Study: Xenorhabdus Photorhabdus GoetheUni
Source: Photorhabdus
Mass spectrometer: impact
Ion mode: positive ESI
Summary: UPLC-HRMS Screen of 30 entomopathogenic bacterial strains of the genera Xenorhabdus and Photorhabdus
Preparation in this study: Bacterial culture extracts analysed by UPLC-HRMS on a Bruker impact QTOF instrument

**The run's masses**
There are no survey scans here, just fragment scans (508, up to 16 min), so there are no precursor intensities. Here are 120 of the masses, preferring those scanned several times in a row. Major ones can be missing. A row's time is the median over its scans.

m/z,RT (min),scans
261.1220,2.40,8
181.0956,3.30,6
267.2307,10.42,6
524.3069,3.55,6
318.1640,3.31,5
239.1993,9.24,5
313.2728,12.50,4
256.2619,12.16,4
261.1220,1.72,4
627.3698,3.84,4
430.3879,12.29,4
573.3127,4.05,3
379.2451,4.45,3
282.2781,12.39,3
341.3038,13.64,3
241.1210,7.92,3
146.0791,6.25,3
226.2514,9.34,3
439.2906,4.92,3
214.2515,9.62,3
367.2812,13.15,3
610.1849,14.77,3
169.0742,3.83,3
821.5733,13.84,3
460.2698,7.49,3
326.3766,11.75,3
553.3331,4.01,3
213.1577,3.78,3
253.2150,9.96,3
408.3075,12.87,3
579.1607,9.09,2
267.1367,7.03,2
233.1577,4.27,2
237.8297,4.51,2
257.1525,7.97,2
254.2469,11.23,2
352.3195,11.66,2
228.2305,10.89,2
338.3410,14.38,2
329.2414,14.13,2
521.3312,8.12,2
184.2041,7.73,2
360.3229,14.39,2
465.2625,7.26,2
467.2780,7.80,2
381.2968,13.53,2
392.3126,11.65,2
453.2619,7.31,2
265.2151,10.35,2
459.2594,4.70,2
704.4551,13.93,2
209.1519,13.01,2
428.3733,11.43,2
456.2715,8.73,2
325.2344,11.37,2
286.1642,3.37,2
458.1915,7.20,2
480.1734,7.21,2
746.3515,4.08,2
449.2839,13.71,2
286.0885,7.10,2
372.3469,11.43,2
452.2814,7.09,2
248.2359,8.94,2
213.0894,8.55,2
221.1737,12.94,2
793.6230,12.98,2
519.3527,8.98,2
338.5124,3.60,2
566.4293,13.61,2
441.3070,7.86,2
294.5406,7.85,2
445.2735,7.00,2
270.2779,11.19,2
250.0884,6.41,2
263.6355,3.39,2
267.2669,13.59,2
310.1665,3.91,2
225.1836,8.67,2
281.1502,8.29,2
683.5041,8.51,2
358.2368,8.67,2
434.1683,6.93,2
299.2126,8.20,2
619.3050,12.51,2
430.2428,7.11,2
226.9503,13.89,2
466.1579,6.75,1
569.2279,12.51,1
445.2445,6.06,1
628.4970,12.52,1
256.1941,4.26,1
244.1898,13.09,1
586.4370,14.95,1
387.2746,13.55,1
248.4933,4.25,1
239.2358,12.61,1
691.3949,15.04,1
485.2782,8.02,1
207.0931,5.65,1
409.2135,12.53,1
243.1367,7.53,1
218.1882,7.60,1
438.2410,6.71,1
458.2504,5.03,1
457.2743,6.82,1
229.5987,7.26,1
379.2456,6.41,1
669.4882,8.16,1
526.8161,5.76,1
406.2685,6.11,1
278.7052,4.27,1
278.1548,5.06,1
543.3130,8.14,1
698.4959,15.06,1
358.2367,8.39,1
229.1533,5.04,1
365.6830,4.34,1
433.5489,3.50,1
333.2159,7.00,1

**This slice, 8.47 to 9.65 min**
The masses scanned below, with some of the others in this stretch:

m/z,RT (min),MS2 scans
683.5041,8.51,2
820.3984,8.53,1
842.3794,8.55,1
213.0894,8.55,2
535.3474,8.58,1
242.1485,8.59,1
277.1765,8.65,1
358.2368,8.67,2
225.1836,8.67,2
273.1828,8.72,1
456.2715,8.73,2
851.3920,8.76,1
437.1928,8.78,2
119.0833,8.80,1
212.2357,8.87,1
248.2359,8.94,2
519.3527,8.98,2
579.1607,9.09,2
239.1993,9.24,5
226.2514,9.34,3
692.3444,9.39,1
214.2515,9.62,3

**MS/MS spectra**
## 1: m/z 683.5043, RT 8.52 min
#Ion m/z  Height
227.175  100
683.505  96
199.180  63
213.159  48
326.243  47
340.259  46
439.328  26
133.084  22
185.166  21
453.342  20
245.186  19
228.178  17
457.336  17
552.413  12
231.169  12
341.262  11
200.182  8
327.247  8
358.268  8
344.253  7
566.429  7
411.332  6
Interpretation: Likely formula C35H66N6O7 ([M+H]+, ion C35H67N6O7+). Estimated probability 0.99.
Fragment ions:
199.180 C11H23N2O+
227.175 C12H23N2O2+
231.169 C11H23N2O3+
411.332 C22H43N4O3+
439.328 C23H43N4O4+
453.342 C24H45N4O4+
457.336 C23H45N4O5+
683.505 precursor

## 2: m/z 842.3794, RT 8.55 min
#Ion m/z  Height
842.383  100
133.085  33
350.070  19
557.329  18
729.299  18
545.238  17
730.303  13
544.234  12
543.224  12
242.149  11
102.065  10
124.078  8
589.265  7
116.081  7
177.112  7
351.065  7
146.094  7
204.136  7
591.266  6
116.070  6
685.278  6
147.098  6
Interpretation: Likely formula C45H53N7O8 ([M+Na]+, ion C45H53N7NaO8+). Another ion of the same compound would help confirm this. Estimated probability 0.86.
Fragment ions:
102.065 C3H8N3O+
116.070 C5H10NO2+
116.081 C4H10N3O+
842.383 precursor

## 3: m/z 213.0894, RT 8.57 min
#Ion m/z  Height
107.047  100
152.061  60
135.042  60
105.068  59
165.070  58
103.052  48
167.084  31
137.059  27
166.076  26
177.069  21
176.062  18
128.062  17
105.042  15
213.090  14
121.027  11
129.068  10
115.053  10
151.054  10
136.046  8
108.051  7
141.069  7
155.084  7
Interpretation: Composition C14H13O2+; not identified further. Estimated probability 0.92.
Fragment ions:
103.052 C8H7+
105.068 C8H9+
107.047 C7H7O+
115.053 C9H7+
121.027 C7H5O2+
129.068 C10H9+
135.042 C8H7O2+
137.059 C8H9O2+
141.069 C11H9+
151.054 C12H7+
155.084 C12H11+
165.070 C13H9+
167.084 C13H11+
177.069 C14H9+
213.090 precursor

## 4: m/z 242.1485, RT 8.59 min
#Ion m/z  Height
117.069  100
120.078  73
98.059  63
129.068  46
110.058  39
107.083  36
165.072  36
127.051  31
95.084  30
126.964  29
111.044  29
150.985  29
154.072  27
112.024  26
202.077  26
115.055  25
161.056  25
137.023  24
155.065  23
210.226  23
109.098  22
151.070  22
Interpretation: Candidate ion formulas, none certain: C11H20N3O3+, score 0.30. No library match.

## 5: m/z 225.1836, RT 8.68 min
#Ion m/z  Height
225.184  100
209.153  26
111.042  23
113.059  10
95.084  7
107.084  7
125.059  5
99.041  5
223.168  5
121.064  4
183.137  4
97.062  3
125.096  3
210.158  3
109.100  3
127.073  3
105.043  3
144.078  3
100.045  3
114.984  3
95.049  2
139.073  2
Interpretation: Likely formula C14H24O2 ([M+H]+, ion C14H25O2+). Estimated probability 0.92.
Fragment ions:
95.049 C6H7O+
95.084 C7H11+
99.041 C5H7O2+
107.084 C8H11+
109.100 C8H13+
111.042 C6H7O2+
113.059 C6H9O2+
121.064 C8H9O+
125.059 C7H9O2+
125.096 C8H13O+
127.073 C7H11O2+
139.073 C8H11O2+
183.137 C11H19O2+
209.153 C13H21O2+
225.184 precursor

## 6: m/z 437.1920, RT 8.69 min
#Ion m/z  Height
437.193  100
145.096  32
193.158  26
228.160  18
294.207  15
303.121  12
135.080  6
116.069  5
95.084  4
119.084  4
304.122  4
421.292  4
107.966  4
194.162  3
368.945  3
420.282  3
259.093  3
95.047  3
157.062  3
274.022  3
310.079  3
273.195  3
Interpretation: [M+Na]+ of C24H30O6; a weak lead is Dimethyldibenzylidene sorbitol, Cc1ccc(C2OC3COC(c4ccc(C)c(C)c4)OC3C(C(O)CO)O2)cc1C or something close to it. This scan alone may not settle the call. Estimated probability 0.53.
Candidates for C24H30O6 [M+Na]+, with the chance of each:
Dimethyldibenzylidene sorbitol, Cc1ccc(C2OC3COC(c4ccc(C)c(C)c4)OC3C(C(O)CO)O2)cc1C 0.16
CCc1ccc(C2OC3COC(c4ccc(CC)cc4)OC3C(C(O)CO)O2)cc1 0.15
Cc1cc(C)cc(C2OC3COC(c4cc(C)cc(C)c4)OC3C(C(O)CO)O2)c1 0.03
other 0.66
Fragment ions:
119.084 C9H11+
135.080 C9H11O+
193.158 C13H21O+
303.121 C17H19O5+
437.193 precursor

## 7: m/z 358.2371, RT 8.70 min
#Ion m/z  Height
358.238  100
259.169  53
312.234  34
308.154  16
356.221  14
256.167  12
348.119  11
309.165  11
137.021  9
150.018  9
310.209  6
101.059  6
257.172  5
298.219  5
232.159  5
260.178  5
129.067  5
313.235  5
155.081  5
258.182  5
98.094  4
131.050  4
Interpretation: Likely formula C22H31NO3 ([M+H]+, ion C22H32NO3+). This scan alone may not settle the call. Estimated probability 0.82.
Fragment ions:
98.094 C6H12N+
101.059 C5H9O2+
129.067 C10H9+
131.050 C9H7O+
137.021 C7H5O3+
150.018 C7H4NO3+
256.167 C17H22NO+
258.182 C17H24NO+
259.169 C17H23O2+
358.238 precursor

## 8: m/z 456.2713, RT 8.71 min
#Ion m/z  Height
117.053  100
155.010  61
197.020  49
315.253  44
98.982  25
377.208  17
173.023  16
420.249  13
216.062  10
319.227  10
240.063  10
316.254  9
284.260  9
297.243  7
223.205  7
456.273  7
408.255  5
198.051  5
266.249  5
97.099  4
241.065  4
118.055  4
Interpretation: Tentatively the lipid LPE 15:0;O (C20H42NO8P, [M+H]+). Estimated probability 0.78.
Fragment ions:
97.099 C7H13+
98.982 H4O4P+
117.053 C5H9O3+
223.205 C15H27O+
315.253 C18H35O4+
377.208 C18H34O6P+
420.249 C20H39NO6P+
456.273 precursor

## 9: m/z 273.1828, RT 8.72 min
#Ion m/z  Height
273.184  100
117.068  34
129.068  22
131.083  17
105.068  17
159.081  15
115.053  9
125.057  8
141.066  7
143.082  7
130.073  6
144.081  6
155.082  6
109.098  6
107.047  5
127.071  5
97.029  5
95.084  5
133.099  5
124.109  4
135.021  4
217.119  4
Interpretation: Precursor loses C4H8 to 217.119. Low-mass fragments fit 97.029 C5H5O2+. No formula scored well. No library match.

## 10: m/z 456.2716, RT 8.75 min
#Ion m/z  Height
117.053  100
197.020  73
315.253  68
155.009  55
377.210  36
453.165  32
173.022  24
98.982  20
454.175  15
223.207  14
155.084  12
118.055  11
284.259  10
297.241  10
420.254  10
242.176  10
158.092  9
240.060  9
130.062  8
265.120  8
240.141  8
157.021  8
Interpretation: Composition C20H43NO8P+; not identified further. Estimated probability 0.98. Class: Glycerophospholipids.
Fragment ions:
98.982 H4O4P+
117.053 C5H9O3+
130.062 C9H8N+
155.009 C3H8O5P+
155.084 C12H11+
240.060 C7H15NO6P+
265.120 C11H22O5P+
297.241 C18H33O3+
315.253 C18H35O4+

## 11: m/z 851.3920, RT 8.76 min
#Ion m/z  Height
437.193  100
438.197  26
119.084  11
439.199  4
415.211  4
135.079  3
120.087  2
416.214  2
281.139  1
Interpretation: Appears at about the same time as scan 6, and together they fit one molecule, C24H30O6, as [M+Na]+ there and [2M+Na]+ here. So this ion is probably C48H60NaO12+.
Fragment ions:
119.084 C9H11+

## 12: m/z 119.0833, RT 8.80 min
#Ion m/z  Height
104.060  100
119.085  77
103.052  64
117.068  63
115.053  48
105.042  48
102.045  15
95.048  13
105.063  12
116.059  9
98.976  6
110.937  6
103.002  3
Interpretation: Best ion formula, uncertain: C9H11+.

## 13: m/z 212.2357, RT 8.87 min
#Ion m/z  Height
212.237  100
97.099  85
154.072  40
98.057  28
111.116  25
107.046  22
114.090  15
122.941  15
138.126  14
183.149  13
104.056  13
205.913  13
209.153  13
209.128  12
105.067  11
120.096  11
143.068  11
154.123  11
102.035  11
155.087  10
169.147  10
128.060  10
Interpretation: Best ion formula, uncertain: C14H30N+.

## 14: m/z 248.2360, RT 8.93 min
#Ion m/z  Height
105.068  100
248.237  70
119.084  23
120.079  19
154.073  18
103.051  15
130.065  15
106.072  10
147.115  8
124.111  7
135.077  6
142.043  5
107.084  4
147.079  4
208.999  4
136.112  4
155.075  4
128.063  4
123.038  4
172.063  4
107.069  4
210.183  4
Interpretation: Best ion formula, uncertain: C17H30N+. Estimated probability 0.82.
Fragment ions:
103.051 C8H7+
105.068 C8H9+
107.084 C8H11+
119.084 C9H11+
120.079 C8H10N+
124.111 C8H14N+
136.112 C9H14N+
147.115 C11H15+
248.237 precursor

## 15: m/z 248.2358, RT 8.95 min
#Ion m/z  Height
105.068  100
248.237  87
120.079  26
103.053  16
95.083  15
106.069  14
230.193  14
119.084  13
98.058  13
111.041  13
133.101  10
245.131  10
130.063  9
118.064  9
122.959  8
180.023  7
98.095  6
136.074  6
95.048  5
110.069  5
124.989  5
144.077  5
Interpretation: Best ion formula, uncertain: C17H30N+. Estimated probability 0.59.
Fragment ions:
95.083 C7H11+
98.095 C6H12N+
103.053 C8H7+
105.068 C8H9+
119.084 C9H11+
120.079 C8H10N+
133.101 C10H13+
248.237 precursor

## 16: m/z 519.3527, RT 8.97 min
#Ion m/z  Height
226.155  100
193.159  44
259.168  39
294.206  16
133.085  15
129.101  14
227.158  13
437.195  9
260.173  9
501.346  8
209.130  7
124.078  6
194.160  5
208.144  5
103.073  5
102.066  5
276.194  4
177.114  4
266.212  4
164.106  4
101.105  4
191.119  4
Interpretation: Likely formula C28H46N4O5 ([M+H]+, ion C28H47N4O5+). Estimated probability 0.96. Class: Carboxylic acids and derivatives.
Candidates, with the chance of each:
CC(C)CCCCCC=CC=CC(=O)NC(C(=O)NC1CCCCNC(=O)C=CC(C)NC1=O)C(C)O as [M+H]+ 0.43
CC(C)CCCCCC=CC=CC(=O)NC(C(=O)NC1CC(O)CCNC(=O)CCC(C)NC1=O)C(C)O as [M+H-H2O]+ 0.06
other 0.51
Fragment ions:
102.066 C3H8N3O+
129.101 C6H13N2O+
193.159 C13H21O+
208.144 C11H18N3O+
209.130 C16H17+
259.168 C17H23O2+
276.194 C17H26NO2+
294.206 C17H28NO3+

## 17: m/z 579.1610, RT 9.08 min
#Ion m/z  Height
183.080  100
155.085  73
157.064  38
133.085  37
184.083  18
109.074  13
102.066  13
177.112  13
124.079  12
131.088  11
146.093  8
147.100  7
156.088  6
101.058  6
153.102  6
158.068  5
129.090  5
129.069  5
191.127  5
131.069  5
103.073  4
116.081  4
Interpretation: Best ion formula, uncertain: C30H31N2O6S2+. Estimated probability 0.63.
Fragment ions:
101.058 C5H9O2+
103.073 C5H11O2+
109.074 C6H9N2+
129.069 C10H9+
129.090 C7H13O2+
131.069 C6H11O3+
131.088 C7H15S+
147.100 C7H15O3+
153.102 C8H13N2O+
155.085 C12H11+
157.064 C11H9O+
191.127 C9H19O4+

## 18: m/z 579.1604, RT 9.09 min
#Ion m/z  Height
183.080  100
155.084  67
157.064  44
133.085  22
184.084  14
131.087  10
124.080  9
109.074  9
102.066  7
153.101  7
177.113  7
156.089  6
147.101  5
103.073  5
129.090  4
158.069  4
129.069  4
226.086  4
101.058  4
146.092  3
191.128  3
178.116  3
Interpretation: Best ion formula, uncertain: C30H31N2O6S2+. Estimated probability 0.63.
Fragment ions:
103.073 C5H11O2+
109.074 C6H9N2+
129.090 C7H13O2+
131.087 C7H15S+
147.101 C7H15O3+
153.101 C8H13N2O+
155.084 C12H11+
157.064 C11H9O+

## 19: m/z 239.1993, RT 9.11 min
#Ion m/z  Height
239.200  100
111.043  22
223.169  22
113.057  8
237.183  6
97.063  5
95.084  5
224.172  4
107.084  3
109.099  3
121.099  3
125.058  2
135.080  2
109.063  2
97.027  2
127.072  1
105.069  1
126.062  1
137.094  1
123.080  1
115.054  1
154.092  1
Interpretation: Likely formula C15H26O2 ([M+H]+, ion C15H27O2+). This scan alone may not settle the call. Estimated probability 0.92.
Fragment ions:
95.084 C7H11+
97.027 C5H5O2+
97.063 C6H9O+
105.069 C8H9+
107.084 C8H11+
109.063 C7H9O+
109.099 C8H13+
111.043 C6H7O2+
113.057 C6H9O2+
121.099 C9H13+
123.080 C8H11O+
125.058 C7H9O2+
137.094 C9H13O+
223.169 C14H23O2+
239.200 precursor

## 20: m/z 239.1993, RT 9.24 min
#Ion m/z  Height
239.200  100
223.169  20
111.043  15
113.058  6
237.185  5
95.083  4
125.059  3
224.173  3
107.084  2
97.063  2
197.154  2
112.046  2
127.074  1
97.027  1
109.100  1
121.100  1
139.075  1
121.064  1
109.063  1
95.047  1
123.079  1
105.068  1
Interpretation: Likely formula C15H26O2 ([M+H]+, ion C15H27O2+). This scan alone may not settle the call. Estimated probability 0.92.
Fragment ions:
95.047 C6H7O+
95.083 C7H11+
97.027 C5H5O2+
97.063 C6H9O+
105.068 C8H9+
107.084 C8H11+
109.063 C7H9O+
109.100 C8H13+
111.043 C6H7O2+
113.058 C6H9O2+
121.064 C8H9O+
121.100 C9H13+
123.079 C8H11O+
125.059 C7H9O2+
127.074 C7H11O2+
139.075 C8H11O2+
223.169 C14H23O2+
239.200 precursor

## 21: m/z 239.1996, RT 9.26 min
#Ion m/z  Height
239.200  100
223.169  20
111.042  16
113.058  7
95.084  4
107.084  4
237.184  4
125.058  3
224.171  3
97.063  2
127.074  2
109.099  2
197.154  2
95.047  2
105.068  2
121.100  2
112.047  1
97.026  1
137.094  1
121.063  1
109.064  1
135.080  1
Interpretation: Likely formula C15H26O2 ([M+H]+, ion C15H27O2+). Estimated probability 0.99.
Fragment ions:
95.047 C6H7O+
95.084 C7H11+
97.026 C5H5O2+
97.063 C6H9O+
105.068 C8H9+
107.084 C8H11+
109.064 C7H9O+
109.099 C8H13+
111.042 C6H7O2+
113.058 C6H9O2+
121.063 C8H9O+
121.100 C9H13+
125.058 C7H9O2+
127.074 C7H11O2+
137.094 C9H13O+
197.154 C12H21O2+
223.169 C14H23O2+
239.200 precursor

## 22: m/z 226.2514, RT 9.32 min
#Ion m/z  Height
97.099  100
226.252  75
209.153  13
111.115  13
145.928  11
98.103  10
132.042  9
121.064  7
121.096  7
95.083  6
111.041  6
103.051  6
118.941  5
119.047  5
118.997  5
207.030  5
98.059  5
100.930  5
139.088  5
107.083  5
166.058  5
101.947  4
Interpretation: Best ion formula, uncertain: C15H32N+. Estimated probability 0.83.
Fragment ions:
95.083 C7H11+
97.099 C7H13+
111.115 C8H15+
226.252 precursor

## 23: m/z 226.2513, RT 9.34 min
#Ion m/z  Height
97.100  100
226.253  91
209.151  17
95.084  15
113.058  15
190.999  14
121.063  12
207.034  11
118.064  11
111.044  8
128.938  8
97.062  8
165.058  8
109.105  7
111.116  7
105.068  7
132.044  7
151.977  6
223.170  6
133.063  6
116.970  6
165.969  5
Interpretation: Best ion formula, uncertain: C15H32N+. Estimated probability 0.61.
Fragment ions:
95.084 C7H11+
97.100 C7H13+
111.116 C8H15+
226.253 precursor

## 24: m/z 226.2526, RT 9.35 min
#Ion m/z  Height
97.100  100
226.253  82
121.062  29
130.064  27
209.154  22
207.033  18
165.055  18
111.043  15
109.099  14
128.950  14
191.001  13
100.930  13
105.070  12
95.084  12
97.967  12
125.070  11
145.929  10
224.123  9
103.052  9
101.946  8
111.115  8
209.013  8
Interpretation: Best ion formula, uncertain: C15H32N+. This scan alone may not settle the call.

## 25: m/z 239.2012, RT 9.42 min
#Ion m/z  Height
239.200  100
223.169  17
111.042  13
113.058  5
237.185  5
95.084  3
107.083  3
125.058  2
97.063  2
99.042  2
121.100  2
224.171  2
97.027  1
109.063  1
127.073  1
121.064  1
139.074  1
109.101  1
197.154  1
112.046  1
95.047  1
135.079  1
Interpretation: Likely formula C15H26O2 ([M+H]+, ion C15H27O2+). Estimated probability 0.99.
Fragment ions:
95.047 C6H7O+
95.084 C7H11+
97.027 C5H5O2+
97.063 C6H9O+
99.042 C5H7O2+
107.083 C8H11+
109.063 C7H9O+
109.101 C8H13+
111.042 C6H7O2+
113.058 C6H9O2+
121.064 C8H9O+
121.100 C9H13+
125.058 C7H9O2+
127.073 C7H11O2+
139.074 C8H11O2+
197.154 C12H21O2+
223.169 C14H23O2+
239.200 precursor

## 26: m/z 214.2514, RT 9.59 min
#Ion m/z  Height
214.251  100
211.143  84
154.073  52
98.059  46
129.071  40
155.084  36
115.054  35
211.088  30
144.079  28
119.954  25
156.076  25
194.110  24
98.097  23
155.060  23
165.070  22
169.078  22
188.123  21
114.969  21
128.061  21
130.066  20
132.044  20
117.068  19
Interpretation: Best ion formula, uncertain: C14H32N+. This scan alone may not settle the call. Much of the strong signal is not assigned to this ion.

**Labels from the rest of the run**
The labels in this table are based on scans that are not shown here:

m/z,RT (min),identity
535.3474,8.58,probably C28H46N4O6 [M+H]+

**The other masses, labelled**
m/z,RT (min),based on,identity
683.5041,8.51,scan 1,probably C35H66N6O7 [M+H]+
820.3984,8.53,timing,probably [M+H]+ of the molecule that gives 842.3794 (C45H53N7O8)
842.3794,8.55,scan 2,probably C45H53N7O8 [M+Na]+
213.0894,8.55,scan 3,C14H13O2+
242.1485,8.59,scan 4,not assigned
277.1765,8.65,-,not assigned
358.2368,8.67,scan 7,probably C22H31NO3 [M+H]+
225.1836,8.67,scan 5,probably C14H24O2 [M+H]+
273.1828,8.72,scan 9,not assigned
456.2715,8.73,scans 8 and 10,"tentatively LPE 15:0;O, C20H42NO8P [M+H]+"
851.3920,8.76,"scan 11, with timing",probably [2M+Na]+ of the molecule that gives 437.1928 (tentatively Dimethyldibenzylidene sorbitol or an isomer)
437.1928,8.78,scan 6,"tentatively Dimethyldibenzylidene sorbitol or an isomer, C24H30O6 [M+Na]+"
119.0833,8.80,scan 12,tentatively C9H11+
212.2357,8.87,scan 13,tentatively C14H30N+
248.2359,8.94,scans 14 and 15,tentatively C17H30N+
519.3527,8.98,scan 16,probably C28H46N4O5 [M+H]+
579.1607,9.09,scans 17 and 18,tentatively C30H31N2O6S2+
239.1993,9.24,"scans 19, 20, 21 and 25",probably C15H26O2 [M+H]+
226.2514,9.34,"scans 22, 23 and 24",tentatively C15H32N+
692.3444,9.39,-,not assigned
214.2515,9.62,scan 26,tentatively C14H32N+ (the spectrum may be mixed)

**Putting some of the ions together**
- At 8.55 min, 2 masses probably come from one molecule, C45H53N7O8: 842.3794 [M+Na]+ and 820.3984 [M+H]+.
- At 8.78 min, 2 masses probably come from one molecule, tentatively Dimethyldibenzylidene sorbitol or an isomer (C24H30O6): 437.1928 [M+Na]+ and 851.3920 [2M+Na]+.